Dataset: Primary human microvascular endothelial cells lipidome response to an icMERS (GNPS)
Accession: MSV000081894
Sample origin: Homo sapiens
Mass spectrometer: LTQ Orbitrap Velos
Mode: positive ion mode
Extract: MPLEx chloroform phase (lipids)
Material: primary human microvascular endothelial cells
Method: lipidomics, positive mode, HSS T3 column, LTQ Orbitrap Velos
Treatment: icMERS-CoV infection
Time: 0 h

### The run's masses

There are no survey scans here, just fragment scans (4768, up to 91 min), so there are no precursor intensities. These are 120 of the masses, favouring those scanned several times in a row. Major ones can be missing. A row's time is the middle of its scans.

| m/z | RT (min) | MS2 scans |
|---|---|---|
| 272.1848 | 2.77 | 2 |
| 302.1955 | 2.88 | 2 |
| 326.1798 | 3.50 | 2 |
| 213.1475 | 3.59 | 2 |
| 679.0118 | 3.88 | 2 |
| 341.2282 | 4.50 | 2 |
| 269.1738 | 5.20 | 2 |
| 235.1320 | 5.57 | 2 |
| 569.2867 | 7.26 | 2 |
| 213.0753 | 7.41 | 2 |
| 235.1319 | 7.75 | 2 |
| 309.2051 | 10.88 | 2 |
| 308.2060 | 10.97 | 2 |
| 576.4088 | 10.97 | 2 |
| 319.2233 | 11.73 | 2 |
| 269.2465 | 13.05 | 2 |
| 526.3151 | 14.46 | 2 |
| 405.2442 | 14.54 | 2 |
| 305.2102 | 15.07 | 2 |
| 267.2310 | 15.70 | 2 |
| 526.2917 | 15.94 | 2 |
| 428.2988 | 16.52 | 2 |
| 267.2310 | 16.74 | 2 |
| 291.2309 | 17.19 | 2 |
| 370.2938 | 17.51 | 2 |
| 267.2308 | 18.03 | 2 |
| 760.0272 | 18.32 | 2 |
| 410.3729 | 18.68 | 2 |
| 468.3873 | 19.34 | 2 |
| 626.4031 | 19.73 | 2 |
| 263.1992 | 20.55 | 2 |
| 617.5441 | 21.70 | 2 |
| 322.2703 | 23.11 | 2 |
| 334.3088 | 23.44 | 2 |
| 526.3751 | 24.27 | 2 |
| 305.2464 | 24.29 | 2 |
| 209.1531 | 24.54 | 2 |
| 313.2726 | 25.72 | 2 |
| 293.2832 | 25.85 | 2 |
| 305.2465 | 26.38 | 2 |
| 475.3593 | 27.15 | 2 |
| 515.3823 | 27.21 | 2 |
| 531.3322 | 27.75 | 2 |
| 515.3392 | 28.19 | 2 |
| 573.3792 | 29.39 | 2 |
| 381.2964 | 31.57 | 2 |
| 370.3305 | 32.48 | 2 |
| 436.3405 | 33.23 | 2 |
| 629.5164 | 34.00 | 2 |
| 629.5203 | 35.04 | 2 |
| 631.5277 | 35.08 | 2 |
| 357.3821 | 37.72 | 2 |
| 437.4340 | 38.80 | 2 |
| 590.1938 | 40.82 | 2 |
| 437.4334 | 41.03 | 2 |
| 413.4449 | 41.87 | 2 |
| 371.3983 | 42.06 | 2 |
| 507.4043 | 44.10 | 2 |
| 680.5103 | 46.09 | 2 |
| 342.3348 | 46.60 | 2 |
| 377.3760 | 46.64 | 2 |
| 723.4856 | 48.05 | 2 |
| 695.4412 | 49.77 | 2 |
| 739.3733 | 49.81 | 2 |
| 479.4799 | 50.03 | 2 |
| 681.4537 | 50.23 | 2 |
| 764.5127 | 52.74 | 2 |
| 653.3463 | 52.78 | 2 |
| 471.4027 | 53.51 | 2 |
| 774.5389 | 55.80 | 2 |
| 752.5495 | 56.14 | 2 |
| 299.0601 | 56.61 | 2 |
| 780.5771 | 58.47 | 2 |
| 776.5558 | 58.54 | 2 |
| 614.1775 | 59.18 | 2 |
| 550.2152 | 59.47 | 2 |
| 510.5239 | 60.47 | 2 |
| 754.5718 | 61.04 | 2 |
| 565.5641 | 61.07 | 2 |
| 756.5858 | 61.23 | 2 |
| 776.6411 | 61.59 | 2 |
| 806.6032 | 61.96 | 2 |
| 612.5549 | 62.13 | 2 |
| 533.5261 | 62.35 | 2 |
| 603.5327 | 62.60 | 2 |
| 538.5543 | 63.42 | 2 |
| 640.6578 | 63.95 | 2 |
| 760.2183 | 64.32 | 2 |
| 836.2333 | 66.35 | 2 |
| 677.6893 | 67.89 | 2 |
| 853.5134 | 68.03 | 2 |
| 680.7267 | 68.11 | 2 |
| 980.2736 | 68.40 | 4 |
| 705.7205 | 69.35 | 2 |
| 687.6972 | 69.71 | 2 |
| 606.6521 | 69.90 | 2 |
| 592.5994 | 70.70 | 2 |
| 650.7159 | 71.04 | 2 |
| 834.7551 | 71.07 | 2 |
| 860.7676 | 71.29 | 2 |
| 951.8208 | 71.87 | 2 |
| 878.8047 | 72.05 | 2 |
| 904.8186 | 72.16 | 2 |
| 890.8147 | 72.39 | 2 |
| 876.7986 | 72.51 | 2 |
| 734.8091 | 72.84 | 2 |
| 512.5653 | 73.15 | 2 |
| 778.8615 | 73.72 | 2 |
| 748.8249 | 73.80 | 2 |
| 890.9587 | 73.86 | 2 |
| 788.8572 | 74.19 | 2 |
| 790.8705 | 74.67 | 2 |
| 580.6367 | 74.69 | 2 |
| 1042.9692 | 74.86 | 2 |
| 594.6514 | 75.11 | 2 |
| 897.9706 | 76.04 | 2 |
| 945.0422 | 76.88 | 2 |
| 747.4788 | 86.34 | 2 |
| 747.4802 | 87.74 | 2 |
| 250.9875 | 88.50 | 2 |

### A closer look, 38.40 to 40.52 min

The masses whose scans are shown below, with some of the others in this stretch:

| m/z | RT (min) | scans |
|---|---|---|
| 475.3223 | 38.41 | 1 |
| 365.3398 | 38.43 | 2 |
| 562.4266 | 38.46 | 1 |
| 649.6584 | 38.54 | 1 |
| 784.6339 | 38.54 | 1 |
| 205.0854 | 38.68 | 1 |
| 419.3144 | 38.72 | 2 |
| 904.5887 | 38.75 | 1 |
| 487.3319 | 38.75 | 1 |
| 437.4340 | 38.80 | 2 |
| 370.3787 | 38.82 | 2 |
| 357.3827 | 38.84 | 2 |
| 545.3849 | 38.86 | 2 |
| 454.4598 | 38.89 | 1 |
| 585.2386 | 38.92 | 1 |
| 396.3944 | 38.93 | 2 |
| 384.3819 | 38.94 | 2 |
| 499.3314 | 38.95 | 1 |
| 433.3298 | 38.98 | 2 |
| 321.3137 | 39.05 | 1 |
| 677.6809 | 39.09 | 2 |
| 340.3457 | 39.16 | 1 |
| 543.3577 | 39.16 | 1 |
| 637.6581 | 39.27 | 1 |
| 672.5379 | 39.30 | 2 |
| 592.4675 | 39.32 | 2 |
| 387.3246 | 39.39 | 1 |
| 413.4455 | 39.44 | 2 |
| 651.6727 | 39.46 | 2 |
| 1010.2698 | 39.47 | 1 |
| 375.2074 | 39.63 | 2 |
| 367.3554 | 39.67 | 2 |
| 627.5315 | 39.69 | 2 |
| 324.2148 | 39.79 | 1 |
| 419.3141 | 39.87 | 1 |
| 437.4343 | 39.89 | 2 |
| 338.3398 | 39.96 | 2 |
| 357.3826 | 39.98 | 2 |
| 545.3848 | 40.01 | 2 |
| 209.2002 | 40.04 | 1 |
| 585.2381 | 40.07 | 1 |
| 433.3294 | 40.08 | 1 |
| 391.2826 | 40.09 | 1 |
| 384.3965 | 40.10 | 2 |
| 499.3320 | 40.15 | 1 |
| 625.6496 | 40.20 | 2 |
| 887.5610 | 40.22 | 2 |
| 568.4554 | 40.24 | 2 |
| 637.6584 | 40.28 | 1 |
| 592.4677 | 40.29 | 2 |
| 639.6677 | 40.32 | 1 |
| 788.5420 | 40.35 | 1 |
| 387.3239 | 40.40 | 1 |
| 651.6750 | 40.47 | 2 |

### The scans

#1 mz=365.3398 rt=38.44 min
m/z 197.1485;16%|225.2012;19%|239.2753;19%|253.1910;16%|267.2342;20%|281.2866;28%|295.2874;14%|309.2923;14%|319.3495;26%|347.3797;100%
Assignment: Composition C24H45O2+; not identified further. This scan alone may not settle the call. Much of the strong signal is not assigned to this ion.

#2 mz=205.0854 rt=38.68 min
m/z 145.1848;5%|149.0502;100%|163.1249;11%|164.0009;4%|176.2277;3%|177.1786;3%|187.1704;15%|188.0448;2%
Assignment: Composition C12H13O3+; not identified further. This scan alone may not settle the call. Much of the strong signal is not assigned to this ion.

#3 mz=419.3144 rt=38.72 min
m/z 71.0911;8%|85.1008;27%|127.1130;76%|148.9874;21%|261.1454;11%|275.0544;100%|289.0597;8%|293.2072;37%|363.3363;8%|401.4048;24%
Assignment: Best ion formula, uncertain: C26H43O4+. Much of the strong signal is not assigned to this ion.

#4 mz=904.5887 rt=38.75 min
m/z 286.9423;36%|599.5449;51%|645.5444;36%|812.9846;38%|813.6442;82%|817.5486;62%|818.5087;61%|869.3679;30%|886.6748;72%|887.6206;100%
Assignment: Best ion formula, uncertain: C47H87NO13P+. This scan alone may not settle the call. Much of the strong signal is not assigned to this ion.

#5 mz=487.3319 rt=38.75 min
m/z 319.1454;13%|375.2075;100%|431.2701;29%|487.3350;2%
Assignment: Ion C30H48O3P+, likely [M+H]+ of C30H47O3P; structure open. Confidence 0.97.
Ranked candidates for C30H47O3P [M+H]+:
- CCP(=O)(Oc1ccc(C(C)(C)C)cc1C(C)(C)C)Oc1ccc(C(C)(C)C)cc1C(C)(C)C (in silico), p=0.08
- bis(2,4-ditert-butyl-6-methylphenyl) hydrogen phosphite, Cc1cc(C(C)(C)C)cc(C(C)(C)C)c1OP(O)Oc1c(C)cc(C(C)(C)C)cc1C(C)(C)C, p=0.06
- bis(2,4-ditert-butylphenyl) ethyl phosphite, CCOP(Oc1ccc(C(C)(C)C)cc1C(C)(C)C)Oc1ccc(C(C)(C)C)cc1C(C)(C)C, p=0.04
- bis(2,6-ditert-butyl-4-methylphenyl) hydrogen phosphite, Cc1cc(C(C)(C)C)c(OP(O)Oc2c(C(C)(C)C)cc(C)cc2C(C)(C)C)c(C(C)(C)C)c1, p=0.04
- none of these, p=0.78

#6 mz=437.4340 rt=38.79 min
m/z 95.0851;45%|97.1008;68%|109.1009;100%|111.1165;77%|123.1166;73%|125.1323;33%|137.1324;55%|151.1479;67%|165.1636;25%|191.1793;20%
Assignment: Composition C29H57O2+; not identified further. Confidence 0.96.

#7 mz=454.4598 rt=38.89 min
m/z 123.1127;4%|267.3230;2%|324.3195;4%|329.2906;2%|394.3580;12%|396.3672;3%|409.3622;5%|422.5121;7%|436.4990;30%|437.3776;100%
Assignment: Best ion formula, uncertain: C29H60NO2+. Much of the strong signal is not assigned to this ion.

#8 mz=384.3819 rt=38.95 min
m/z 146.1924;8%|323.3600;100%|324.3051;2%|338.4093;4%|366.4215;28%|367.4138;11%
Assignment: Best ion formula, uncertain: C24H50NO2+. This scan alone may not settle the call. Much of the strong signal is not assigned to this ion.

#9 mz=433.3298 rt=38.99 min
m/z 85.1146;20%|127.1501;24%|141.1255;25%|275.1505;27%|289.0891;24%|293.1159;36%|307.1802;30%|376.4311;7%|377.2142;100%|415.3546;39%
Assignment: Best ion formula, uncertain: C27H45O4+. This scan alone may not settle the call. Much of the strong signal is not assigned to this ion.

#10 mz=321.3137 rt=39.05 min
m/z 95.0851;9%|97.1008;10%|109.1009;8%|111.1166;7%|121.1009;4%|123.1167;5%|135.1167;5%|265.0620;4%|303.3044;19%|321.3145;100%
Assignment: Level 3: related to the [M+H-H2O]+ ion of Lactobacillic acid, CCCCCCC1CC1CCCCCCCCCC(=O)O, with +C3H6 (+42.0470 Da). That gives C22H41O+.

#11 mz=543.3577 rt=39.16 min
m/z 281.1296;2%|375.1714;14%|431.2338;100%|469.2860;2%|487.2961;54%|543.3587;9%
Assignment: Ion C33H52O4P+, likely [M+H]+ of C33H51O4P; structure open. Confidence 0.91.
Ranked candidates for C33H51O4P [M+H]+:
- CCC(C)OP1(=O)Oc2c(cc(C(C)(C)C)cc2C(C)(C)C)Cc2cc(C(C)(C)C)cc(C(C)(C)C)c2O1, p=0.14
- none of these, p=0.86

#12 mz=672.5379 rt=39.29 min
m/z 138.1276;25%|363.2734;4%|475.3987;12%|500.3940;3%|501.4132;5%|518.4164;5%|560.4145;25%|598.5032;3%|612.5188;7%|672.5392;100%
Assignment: Losses from the precursor: C2H4O2 to 612.5188. Fragments with one fitting formula: 138.1276 C9H16N+. Ranked ion formulas (unconfirmed): C38H74NO8+ 0.88. The first would be C38H73NO8 as [M+H]+.

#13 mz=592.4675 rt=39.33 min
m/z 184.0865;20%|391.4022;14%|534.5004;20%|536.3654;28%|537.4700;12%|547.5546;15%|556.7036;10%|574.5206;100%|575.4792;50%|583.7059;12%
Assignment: Composition C32H67NO6P+; not identified further. This scan alone may not settle the call.

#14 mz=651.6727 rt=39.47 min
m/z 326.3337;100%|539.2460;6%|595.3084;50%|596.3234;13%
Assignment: Best ion formula, uncertain: C42H87N2O2+. This scan alone may not settle the call. Much of the strong signal is not assigned to this ion.

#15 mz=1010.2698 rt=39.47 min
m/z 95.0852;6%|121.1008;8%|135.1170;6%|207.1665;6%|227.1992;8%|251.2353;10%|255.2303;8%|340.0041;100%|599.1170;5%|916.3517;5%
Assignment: Fragments with one fitting formula: 135.1170 C10H15+, 121.1008 C9H13+, 95.0852 C7H11+.

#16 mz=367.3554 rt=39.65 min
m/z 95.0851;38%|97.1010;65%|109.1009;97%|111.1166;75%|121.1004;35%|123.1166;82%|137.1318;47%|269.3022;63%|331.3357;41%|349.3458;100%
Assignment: Ion C24H47O2+, likely [M+H]+ of C24H46O2; structure open. Confidence 0.85.

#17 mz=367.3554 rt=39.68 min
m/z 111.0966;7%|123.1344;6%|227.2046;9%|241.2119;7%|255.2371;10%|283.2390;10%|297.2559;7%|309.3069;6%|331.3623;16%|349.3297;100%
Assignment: Best ion formula, uncertain: C24H47O2+. Much of the strong signal is not assigned to this ion.

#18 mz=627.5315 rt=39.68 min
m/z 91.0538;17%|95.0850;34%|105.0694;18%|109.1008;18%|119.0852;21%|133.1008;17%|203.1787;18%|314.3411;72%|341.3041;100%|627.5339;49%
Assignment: Ion C41H71O4+, likely [M+H-H2O]+ of C41H72O5; structure open. Confidence 0.94. Likely class: Glycerolipids.

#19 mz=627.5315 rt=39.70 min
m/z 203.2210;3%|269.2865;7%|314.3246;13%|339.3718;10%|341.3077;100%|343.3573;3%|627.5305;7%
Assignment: Composition C41H71O4+; not identified further. This scan alone may not settle the call.

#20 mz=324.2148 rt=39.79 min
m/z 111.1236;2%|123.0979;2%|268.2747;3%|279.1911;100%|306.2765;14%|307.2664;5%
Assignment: Best ion formula, uncertain: C18H30NO4+. This scan alone may not settle the call.

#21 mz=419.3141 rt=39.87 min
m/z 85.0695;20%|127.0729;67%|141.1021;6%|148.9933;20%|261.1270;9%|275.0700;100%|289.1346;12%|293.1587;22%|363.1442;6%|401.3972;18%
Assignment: Composition C26H43O4+; not identified further. This scan alone may not settle the call. Much of the strong signal is not assigned to this ion.

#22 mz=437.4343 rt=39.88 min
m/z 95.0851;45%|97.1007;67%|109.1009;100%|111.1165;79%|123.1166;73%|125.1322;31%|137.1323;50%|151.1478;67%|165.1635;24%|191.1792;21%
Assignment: Ion C29H57O2+, likely [M+H]+ of C29H56O2; structure open. Confidence 0.86.

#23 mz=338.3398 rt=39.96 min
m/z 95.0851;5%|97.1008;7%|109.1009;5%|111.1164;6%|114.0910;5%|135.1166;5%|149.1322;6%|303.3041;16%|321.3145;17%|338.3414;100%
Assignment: C22H43NO, seen as [M+H]+: FA 22:1 amide. The chain is known only by its carbons and double bonds.

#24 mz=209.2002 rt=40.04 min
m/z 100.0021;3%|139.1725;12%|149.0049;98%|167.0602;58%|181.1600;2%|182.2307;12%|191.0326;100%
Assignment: Composition C13H25N2+; not identified further. This scan alone may not settle the call. Much of the strong signal is not assigned to this ion.

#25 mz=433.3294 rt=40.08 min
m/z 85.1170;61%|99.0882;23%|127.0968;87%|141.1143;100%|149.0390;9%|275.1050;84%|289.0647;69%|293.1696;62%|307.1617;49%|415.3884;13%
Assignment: Best ion formula, uncertain: C27H45O4+. This scan alone may not settle the call. Much of the strong signal is not assigned to this ion.

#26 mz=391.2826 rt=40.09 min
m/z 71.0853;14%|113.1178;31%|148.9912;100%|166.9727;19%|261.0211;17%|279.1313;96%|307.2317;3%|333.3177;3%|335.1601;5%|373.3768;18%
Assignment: Best ion formula, uncertain: C24H39O4+. Much of the strong signal is not assigned to this ion.

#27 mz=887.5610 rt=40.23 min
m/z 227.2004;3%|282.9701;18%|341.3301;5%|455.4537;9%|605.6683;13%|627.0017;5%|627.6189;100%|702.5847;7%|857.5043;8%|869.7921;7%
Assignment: Best ion formula, uncertain: C45H85NaO13P+. This scan alone may not settle the call.

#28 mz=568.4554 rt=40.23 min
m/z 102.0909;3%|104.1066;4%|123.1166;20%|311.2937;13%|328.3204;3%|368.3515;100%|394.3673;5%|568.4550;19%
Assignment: Best ion formula, uncertain: C33H62NO6+. Confidence 0.85.

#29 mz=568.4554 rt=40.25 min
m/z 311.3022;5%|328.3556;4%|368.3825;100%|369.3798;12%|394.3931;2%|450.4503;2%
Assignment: Best ion formula, uncertain: C33H62NO6+. This scan alone may not settle the call.

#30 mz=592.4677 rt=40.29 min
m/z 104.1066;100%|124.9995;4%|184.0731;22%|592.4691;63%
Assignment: [M+H]+ of LPC O-24:1, C32H66NO6P. Confidence 0.94.

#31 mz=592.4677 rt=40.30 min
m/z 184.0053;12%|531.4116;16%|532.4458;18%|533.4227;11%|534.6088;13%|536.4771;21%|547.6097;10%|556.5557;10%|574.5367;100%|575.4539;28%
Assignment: Composition C32H67NO6P+; not identified further. This scan alone may not settle the call.

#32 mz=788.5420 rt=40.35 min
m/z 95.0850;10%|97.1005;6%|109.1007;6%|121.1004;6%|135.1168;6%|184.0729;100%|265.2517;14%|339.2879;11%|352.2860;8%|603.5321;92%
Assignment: phosphatidylserine; PS 36:2; C42H78NO10P; [M+H]+.

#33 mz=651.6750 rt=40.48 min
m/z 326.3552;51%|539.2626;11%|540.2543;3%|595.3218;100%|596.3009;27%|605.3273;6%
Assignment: Best ion formula, uncertain: C42H87N2O2+. This scan alone may not settle the call. Much of the strong signal is not assigned to this ion.

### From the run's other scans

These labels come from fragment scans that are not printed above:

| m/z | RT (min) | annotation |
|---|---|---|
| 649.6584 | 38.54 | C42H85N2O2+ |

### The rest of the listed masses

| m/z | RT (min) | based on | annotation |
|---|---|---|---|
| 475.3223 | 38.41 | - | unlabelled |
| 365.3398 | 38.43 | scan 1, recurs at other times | probably C24H45O2+ (the spectrum may be mixed) (perhaps background, or a peak's tail) |
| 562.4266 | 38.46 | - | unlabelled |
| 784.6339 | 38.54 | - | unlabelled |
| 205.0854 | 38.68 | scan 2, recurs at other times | probably C12H13O3+ (the spectrum may be mixed) (perhaps background, or a peak's tail) |
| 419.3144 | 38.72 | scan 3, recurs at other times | tentatively C26H43O4+ (the spectrum may be mixed) (perhaps background, or a peak's tail) |
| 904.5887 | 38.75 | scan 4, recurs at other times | tentatively C47H87NO13P+ (the spectrum may be mixed) (perhaps background, or a peak's tail) |
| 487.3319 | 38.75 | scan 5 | probably C30H47O3P [M+H]+ |
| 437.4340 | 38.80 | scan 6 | C29H57O2+ |
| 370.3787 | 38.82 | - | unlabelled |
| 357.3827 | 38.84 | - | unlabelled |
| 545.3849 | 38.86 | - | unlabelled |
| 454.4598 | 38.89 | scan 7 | tentatively C29H60NO2+ (the spectrum may be mixed) |
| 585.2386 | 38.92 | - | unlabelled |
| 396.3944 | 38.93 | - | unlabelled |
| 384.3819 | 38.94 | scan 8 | tentatively C24H50NO2+ (the spectrum may be mixed) |
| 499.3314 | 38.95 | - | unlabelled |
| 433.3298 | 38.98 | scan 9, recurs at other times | tentatively C27H45O4+ (the spectrum may be mixed) (perhaps background, or a peak's tail) |
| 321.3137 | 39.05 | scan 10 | C22H41O+ |
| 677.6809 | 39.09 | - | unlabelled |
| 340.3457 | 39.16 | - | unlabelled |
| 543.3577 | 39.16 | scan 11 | probably C33H51O4P [M+H]+ |
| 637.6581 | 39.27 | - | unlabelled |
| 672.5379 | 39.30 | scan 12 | unlabelled |
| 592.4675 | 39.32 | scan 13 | probably C32H67NO6P+ |
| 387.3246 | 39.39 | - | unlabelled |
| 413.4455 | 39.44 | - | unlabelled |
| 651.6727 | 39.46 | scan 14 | tentatively C42H87N2O2+ (the spectrum may be mixed) |
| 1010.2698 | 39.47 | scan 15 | unlabelled |
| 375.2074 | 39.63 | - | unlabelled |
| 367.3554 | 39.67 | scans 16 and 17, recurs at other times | probably C24H46O2 [M+H]+ (perhaps background, or a peak's tail) |
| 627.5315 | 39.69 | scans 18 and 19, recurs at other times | probably C41H72O5 [M+H-H2O]+ (perhaps background, or a peak's tail) |
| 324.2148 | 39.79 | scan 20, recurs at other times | tentatively C18H30NO4+ (perhaps background, or a peak's tail) |
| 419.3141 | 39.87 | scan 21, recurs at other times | probably C26H43O4+ (the spectrum may be mixed) (perhaps background, or a peak's tail) |
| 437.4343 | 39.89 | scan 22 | probably C29H56O2 [M+H]+ |
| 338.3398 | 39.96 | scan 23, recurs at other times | putatively FA 22:1 amide, C22H43NO [M+H]+, usually a lab contaminant (perhaps background, or a peak's tail) |
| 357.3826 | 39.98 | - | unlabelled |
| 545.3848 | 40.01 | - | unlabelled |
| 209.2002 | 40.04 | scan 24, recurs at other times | probably C13H25N2+ (the spectrum may be mixed) (perhaps background, or a peak's tail) |
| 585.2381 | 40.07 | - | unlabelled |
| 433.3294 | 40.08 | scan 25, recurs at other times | tentatively C27H45O4+ (the spectrum may be mixed) (perhaps background, or a peak's tail) |
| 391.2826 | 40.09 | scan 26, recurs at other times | tentatively C24H39O4+ (the spectrum may be mixed) (perhaps background, or a peak's tail) |
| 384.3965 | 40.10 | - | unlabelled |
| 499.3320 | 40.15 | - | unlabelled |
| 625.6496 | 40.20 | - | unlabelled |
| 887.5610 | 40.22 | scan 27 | tentatively C45H85NaO13P+ |
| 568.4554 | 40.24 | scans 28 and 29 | tentatively C33H62NO6+ |
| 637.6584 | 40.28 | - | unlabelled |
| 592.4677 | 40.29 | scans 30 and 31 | LPC O-24:1, C32H66NO6P [M+H]+ |
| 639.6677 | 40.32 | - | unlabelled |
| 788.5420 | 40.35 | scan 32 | PS 36:2, C42H78NO10P [M+H]+ |
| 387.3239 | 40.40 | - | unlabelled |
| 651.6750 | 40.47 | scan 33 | tentatively C42H87N2O2+ (the spectrum may be mixed) |